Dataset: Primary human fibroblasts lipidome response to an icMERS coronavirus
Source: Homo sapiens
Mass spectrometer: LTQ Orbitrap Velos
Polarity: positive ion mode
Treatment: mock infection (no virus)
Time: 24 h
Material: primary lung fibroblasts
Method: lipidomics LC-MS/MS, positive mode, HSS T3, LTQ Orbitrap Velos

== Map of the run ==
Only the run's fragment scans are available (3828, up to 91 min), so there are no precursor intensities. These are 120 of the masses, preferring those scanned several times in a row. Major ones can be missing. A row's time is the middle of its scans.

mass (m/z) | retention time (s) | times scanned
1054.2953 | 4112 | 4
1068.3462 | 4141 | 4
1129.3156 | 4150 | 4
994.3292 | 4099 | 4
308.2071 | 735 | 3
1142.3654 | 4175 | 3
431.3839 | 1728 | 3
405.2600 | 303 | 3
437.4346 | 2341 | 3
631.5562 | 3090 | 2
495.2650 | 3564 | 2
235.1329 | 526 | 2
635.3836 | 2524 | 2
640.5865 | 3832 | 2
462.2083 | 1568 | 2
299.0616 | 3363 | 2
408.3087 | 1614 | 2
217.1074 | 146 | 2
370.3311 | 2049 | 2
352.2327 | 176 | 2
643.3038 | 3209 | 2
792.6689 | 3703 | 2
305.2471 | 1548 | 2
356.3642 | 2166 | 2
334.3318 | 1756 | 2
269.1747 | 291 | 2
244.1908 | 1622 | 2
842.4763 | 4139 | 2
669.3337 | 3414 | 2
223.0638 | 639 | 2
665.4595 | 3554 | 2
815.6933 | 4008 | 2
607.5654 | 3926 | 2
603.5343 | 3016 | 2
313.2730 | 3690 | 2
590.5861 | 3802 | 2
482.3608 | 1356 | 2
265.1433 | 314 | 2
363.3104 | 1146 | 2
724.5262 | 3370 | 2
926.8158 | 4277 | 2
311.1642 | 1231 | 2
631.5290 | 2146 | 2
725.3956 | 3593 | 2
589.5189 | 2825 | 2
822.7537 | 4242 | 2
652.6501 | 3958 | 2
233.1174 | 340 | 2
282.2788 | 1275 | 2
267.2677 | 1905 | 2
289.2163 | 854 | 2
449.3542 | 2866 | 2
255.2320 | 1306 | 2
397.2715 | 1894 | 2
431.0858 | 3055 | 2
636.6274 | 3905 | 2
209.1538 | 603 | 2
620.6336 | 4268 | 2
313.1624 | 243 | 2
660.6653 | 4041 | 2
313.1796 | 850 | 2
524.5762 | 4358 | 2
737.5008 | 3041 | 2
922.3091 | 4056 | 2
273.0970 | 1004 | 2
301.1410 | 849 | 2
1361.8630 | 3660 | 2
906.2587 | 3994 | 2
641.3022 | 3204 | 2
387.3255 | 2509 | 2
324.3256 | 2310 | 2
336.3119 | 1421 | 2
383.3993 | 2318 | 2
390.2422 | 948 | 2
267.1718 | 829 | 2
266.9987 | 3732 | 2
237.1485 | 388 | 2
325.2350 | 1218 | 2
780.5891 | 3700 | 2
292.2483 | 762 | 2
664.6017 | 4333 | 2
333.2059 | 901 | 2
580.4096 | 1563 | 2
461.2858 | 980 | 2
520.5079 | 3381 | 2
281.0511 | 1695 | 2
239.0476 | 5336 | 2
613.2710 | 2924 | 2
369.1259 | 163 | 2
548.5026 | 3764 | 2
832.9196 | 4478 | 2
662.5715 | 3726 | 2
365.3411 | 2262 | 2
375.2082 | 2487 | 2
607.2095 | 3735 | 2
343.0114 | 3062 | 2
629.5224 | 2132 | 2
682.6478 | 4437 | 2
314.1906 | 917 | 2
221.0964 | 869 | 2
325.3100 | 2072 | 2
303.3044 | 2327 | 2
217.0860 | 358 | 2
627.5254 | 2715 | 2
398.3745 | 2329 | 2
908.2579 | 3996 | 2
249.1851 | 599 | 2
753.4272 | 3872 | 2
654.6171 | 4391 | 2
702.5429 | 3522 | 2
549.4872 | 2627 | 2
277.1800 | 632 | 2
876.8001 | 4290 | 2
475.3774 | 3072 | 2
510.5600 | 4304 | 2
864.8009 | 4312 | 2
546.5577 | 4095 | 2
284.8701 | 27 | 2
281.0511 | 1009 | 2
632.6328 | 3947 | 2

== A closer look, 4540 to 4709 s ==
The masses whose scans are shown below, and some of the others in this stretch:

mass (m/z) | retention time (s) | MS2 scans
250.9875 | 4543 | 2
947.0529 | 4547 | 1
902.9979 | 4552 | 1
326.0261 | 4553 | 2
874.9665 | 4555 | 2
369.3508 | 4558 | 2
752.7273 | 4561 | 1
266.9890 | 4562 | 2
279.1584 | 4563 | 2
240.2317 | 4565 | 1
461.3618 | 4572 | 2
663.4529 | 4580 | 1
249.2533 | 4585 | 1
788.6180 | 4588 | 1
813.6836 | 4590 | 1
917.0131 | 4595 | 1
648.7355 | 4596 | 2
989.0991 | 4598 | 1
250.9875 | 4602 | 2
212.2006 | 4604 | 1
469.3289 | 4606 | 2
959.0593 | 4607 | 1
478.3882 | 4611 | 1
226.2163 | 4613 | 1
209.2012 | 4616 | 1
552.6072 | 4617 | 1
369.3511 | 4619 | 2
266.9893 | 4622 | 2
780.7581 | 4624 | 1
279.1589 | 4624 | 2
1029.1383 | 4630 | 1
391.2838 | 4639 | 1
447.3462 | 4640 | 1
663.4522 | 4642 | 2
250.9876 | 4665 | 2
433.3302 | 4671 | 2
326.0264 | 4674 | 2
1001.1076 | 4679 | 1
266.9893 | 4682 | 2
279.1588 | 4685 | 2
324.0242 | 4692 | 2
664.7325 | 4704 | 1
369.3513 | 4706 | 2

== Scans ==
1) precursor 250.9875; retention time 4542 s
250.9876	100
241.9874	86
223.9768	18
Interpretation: Reads as inorganic or metal-containing ion.

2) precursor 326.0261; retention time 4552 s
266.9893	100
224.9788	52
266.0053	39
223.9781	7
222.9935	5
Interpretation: Losses from the precursor: C2H4O2 to 266.0053. Candidate ion formulas, none certain: C12H12N3O4S2+, score 0.82. The first would be C12H11N3O4S2 as [M+H]+. If C12H12N3O4S2+: assigned ions: 266.9893 C10H7N2O3S2+, 266.0053 C10H8N3O2S2+, 224.9788 C8H5N2O2S2+, 223.9781 C4H6N3O4S2+. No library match.

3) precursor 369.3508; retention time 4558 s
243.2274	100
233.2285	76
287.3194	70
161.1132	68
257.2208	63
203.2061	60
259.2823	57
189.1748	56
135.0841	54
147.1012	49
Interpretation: Composition C27H45+; not identified further. A better scan would help confirm this. Some main peaks are unassigned, so the spectrum may be mixed.

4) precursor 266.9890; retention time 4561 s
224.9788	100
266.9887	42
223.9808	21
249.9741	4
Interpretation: Reads as inorganic or metal-containing ion.

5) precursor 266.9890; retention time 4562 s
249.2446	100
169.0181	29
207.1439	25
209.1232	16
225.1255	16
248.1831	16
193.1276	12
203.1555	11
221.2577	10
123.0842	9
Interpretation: Reads as inorganic or metal-containing ion. A better scan would help confirm this.

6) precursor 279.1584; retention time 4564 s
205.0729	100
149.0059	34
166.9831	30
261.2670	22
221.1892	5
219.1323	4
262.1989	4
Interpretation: Composition C16H23O4+; not identified further. A better scan would help confirm this. Some main peaks are unassigned, so the spectrum may be mixed.

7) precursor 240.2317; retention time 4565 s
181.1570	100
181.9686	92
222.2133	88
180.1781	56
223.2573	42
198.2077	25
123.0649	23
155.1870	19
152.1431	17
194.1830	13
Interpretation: Best ion formula, uncertain: C15H30NO+. A better scan would help confirm this. Some main peaks are unassigned, so the spectrum may be mixed.

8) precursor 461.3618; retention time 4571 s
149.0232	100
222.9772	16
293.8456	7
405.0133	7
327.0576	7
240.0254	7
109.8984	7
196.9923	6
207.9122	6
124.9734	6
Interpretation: Best ion formula, uncertain: C29H49O4+. Likely class: Benzene and substituted derivatives.
Possible structures for C29H48O4 [M+H]+ (probability):
- 1-O-decyl 2-O-undecyl benzene-1,2-dicarboxylate, CCCCCCCCCCCOC(=O)c1ccccc1C(=O)OCCCCCCCCCC 20%
- 1-O-decyl 2-O-(9-methyldecyl) benzene-1,2-dicarboxylate, CCCCCCCCCCOC(=O)c1ccccc1C(=O)OCCCCCCCCC(C)C 6%
- 1-O-hexadecyl 2-O-(3-methylbutyl) benzene-1,2-dicarboxylate, CCCCCCCCCCCCCCCCOC(=O)c1ccccc1C(=O)OCCC(C)C 4%
- 2-O-(8-methylnonyl) 1-O-undecyl benzene-1,2-dicarboxylate, CCCCCCCCCCCOC(=O)c1ccccc1C(=O)OCCCCCCCC(C)C 4%
- 2-O-hexan-3-yl 1-O-pentadecyl benzene-1,2-dicarboxylate, CCCCCCCCCCCCCCCOC(=O)c1ccccc1C(=O)OC(CC)CCC 4%
- something else 62%
Peaks:
- 149.0232 C8H5O3+

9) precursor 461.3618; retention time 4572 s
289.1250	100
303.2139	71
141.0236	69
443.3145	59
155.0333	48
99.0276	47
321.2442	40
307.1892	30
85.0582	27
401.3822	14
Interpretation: Best ion formula, uncertain: C29H49O4+. A better scan would help confirm this. Some main peaks are unassigned, so the spectrum may be mixed.

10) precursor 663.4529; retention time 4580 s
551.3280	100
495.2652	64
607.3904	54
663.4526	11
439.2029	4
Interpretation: Likely Tris(2,4-di-tert-butylphenyl)phosphate, CC(C)(C)c1ccc(OP(=O)(Oc2ccc(C(C)(C)C)cc2C(C)(C)C)Oc2ccc(C(C)(C)C)cc2C(C)(C)C)c(C(C)(C)C)c1 (C42H63O4P, [M+H]+).
Possible structures for C42H63O4P [M+H]+ (probability):
- Tris(2,4-di-tert-butylphenyl)phosphate, CC(C)(C)c1ccc(OP(=O)(Oc2ccc(C(C)(C)C)cc2C(C)(C)C)Oc2ccc(C(C)(C)C)cc2C(C)(C)C)c(C(C)(C)C)c1 80%
- tris(3,5-ditert-butylphenyl) phosphate, CC(C)(C)c1cc(OP(=O)(Oc2cc(C(C)(C)C)cc(C(C)(C)C)c2)Oc2cc(C(C)(C)C)cc(C(C)(C)C)c2)cc(C(C)(C)C)c1 4%
- something else 16%
Peaks:
- 663.4526 C42H64O4P+ (precursor)
- 607.3904 C38H56O4P+ (loss of C4H8)
- 551.3280 C34H48O4P+
- 495.2652 C30H40O4P+
- 439.2029 C26H32O4P+

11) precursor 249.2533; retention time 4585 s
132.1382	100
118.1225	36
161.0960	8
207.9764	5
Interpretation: Fragments with one fitting formula: 132.1382 C7H18NO+, 118.1225 C6H16NO+. No formula scored well. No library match.

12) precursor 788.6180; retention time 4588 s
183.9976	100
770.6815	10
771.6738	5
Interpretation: Best ion formula, uncertain: C44H87NO8P+. A better scan would help confirm this. Some main peaks are unassigned, so the spectrum may be mixed.

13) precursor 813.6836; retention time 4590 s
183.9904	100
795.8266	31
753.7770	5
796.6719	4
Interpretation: Composition C47H94N2O6P+; not identified further. A better scan would help confirm this.

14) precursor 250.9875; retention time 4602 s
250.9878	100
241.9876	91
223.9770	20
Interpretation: Reads as inorganic or metal-containing ion.

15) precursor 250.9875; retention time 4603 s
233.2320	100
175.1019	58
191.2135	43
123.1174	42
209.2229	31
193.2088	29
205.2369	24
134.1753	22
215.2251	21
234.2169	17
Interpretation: Reads as inorganic or metal-containing ion. A better scan would help confirm this.

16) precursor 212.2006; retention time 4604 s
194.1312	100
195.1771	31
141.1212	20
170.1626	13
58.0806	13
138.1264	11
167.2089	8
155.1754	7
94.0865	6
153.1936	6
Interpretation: Best ion formula, uncertain: C13H26NO+. Some main peaks are unassigned, so the spectrum may be mixed.

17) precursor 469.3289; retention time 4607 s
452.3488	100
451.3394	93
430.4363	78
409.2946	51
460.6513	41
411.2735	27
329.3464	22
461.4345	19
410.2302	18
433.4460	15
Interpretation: Best ion formula, uncertain: C28H46NaO4+. A better scan would help confirm this.

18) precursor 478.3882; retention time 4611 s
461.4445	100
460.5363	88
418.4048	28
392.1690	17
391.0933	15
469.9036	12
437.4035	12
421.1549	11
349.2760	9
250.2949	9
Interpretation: Best ion formula, uncertain: C29H52NO4+. Some main peaks are unassigned, so the spectrum may be mixed.

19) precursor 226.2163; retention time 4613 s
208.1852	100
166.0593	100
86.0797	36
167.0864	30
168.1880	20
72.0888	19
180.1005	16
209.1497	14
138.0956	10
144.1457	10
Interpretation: Best ion formula, uncertain: C14H28NO+. A better scan would help confirm this. Some main peaks are unassigned, so the spectrum may be mixed.

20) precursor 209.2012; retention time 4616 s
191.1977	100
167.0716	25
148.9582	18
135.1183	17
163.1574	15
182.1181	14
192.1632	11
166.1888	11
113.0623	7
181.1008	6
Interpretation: Composition C13H25N2+; not identified further. A better scan would help confirm this. Some main peaks are unassigned, so the spectrum may be mixed.

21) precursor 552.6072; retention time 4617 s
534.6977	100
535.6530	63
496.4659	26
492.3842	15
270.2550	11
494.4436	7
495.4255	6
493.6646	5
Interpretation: Reads as inorganic or metal-containing ion. A better scan would help confirm this.

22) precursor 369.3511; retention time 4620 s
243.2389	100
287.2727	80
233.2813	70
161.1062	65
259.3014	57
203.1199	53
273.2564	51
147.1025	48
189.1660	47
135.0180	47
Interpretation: Best ion formula, uncertain: C27H45+. Some main peaks are unassigned, so the spectrum may be mixed.

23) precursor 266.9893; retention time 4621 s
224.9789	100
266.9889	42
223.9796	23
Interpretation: Reads as inorganic or metal-containing ion.

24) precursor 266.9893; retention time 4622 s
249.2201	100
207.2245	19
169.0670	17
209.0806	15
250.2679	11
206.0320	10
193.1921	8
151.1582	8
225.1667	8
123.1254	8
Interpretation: Reads as inorganic or metal-containing ion. A better scan would help confirm this.

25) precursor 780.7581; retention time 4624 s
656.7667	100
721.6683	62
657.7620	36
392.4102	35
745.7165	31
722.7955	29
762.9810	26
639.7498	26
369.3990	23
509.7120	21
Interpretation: Best ion formula, uncertain: C53H98NO2+. A better scan would help confirm this. Some main peaks are unassigned, so the spectrum may be mixed.

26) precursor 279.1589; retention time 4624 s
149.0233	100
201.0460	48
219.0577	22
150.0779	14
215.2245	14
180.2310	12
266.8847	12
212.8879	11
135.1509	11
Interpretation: Composition C16H23O4+; not identified further. A better scan would help confirm this.

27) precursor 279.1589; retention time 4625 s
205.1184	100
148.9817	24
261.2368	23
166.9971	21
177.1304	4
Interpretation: Composition C16H23O4+; not identified further. A better scan would help confirm this. Some main peaks are unassigned, so the spectrum may be mixed.

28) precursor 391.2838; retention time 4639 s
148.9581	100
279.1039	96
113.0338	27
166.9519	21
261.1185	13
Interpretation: Best ion formula, uncertain: C24H39O4+. A better scan would help confirm this. Some main peaks are unassigned, so the spectrum may be mixed.

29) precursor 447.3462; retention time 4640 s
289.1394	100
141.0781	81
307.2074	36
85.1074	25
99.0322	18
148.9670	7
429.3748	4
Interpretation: Best ion formula, uncertain: C28H47O4+. Another ion of the same compound would help confirm this. Some main peaks are unassigned, so the spectrum may be mixed.

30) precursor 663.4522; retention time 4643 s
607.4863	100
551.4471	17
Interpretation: Composition C42H64O4P+; not identified further. A better scan would help confirm this. Some main peaks are unassigned, so the spectrum may be mixed.

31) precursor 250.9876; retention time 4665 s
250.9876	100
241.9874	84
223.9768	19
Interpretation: Reads as inorganic or metal-containing ion.

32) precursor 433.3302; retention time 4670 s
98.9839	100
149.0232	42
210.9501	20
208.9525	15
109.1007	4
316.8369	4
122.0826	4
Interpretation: Best ion formula, uncertain: C27H45O4+. Some main peaks are unassigned, so the spectrum may be mixed.

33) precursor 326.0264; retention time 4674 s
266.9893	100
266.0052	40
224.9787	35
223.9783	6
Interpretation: Losses from the precursor: C2H4O2 to 266.0052. Candidate ion formulas, none certain: C12H12N3O4S2+, score 0.80. The first would be C12H11N3O4S2 as [M+H]+. If C12H12N3O4S2+: fragments: 266.9893 C10H7N2O3S2+, 266.0052 C10H8N3O2S2+, 224.9787 C8H5N2O2S2+, 223.9783 C4H6N3O4S2+. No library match.

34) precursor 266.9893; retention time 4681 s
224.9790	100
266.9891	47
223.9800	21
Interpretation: Reads as inorganic or metal-containing ion.

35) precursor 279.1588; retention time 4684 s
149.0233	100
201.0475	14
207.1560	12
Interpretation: C16H23O4+; most likely C16H22O4 as [M+H]+. No structure assigned.
Peaks:
- 149.0233 C8H5O3+

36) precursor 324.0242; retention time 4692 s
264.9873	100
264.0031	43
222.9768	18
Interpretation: Losses from the precursor: C2H4O2 to 264.0031. Candidate ion formulas, none certain: C11H12NNaO7P+, score 0.26. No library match.

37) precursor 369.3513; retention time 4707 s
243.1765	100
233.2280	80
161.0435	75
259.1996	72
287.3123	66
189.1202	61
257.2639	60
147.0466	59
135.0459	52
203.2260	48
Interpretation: Composition C27H45+; not identified further. A better scan would help confirm this. Some main peaks are unassigned, so the spectrum may be mixed.

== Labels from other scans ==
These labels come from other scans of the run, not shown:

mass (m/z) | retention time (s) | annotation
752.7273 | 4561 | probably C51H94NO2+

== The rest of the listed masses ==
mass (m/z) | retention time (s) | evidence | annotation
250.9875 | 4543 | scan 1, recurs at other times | probably an inorganic or metal-containing ion (perhaps background, or a peak's tail)
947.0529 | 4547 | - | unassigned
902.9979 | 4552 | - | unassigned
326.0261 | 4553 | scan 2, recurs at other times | unassigned (perhaps background, or a peak's tail)
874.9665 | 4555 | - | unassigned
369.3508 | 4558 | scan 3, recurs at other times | probably C27H45+ (the spectrum may be mixed) (perhaps background, or a peak's tail)
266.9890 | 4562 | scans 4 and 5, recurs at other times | probably an inorganic or metal-containing ion (perhaps background, or a peak's tail)
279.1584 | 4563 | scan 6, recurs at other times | probably C16H23O4+ (the spectrum may be mixed) (perhaps background, or a peak's tail)
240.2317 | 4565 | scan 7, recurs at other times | tentatively C15H30NO+ (the spectrum may be mixed) (perhaps background, or a peak's tail)
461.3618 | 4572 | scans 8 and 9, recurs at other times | tentatively C29H49O4+ (perhaps background, or a peak's tail)
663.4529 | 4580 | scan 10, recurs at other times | likely Tris(2,4-di-tert-butylphenyl)phosphate, C42H63O4P [M+H]+, usually a lab contaminant (perhaps background, or a peak's tail)
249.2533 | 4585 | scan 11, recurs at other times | unassigned (perhaps background, or a peak's tail)
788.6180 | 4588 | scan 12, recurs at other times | tentatively C44H87NO8P+ (the spectrum may be mixed) (perhaps background, or a peak's tail)
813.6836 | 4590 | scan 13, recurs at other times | probably C47H94N2O6P+ (perhaps background, or a peak's tail)
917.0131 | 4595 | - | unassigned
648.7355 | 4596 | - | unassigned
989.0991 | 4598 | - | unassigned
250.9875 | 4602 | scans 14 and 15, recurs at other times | probably an inorganic or metal-containing ion (perhaps background, or a peak's tail)
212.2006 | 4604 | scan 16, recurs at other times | tentatively C13H26NO+ (the spectrum may be mixed) (perhaps background, or a peak's tail)
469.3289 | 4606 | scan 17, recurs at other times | tentatively C28H46NaO4+ (perhaps background, or a peak's tail)
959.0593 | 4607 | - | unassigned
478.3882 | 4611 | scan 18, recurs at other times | tentatively C29H52NO4+ (the spectrum may be mixed) (perhaps background, or a peak's tail)
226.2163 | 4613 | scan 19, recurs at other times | tentatively C14H28NO+ (the spectrum may be mixed) (perhaps background, or a peak's tail)
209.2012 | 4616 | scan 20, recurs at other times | probably C13H25N2+ (the spectrum may be mixed) (perhaps background, or a peak's tail)
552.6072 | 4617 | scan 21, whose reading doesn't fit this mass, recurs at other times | unassigned (perhaps background, or a peak's tail)
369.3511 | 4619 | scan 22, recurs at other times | tentatively C27H45+ (the spectrum may be mixed) (perhaps background, or a peak's tail)
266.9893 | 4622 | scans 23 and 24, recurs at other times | probably an inorganic or metal-containing ion (perhaps background, or a peak's tail)
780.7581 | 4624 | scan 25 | tentatively C53H98NO2+ (the spectrum may be mixed)
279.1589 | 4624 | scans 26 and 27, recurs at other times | probably C16H23O4+ (perhaps background, or a peak's tail)
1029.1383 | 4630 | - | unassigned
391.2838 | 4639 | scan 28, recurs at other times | tentatively C24H39O4+ (the spectrum may be mixed) (perhaps background, or a peak's tail)
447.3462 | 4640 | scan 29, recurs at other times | tentatively C28H47O4+ (the spectrum may be mixed) (perhaps background, or a peak's tail)
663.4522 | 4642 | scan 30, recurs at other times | probably C42H64O4P+ (the spectrum may be mixed) (perhaps background, or a peak's tail)
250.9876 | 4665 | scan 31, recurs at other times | probably an inorganic or metal-containing ion (perhaps background, or a peak's tail)
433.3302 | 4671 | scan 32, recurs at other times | tentatively C27H45O4+ (the spectrum may be mixed) (perhaps background, or a peak's tail)
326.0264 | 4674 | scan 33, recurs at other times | unassigned (perhaps background, or a peak's tail)
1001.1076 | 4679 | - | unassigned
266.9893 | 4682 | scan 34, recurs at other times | probably an inorganic or metal-containing ion (perhaps background, or a peak's tail)
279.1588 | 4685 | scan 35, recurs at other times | probably C16H22O4 [M+H]+ (perhaps background, or a peak's tail)
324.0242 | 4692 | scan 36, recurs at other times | unassigned (perhaps background, or a peak's tail)
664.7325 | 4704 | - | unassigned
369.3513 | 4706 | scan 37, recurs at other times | probably C27H45+ (the spectrum may be mixed) (perhaps background, or a peak's tail)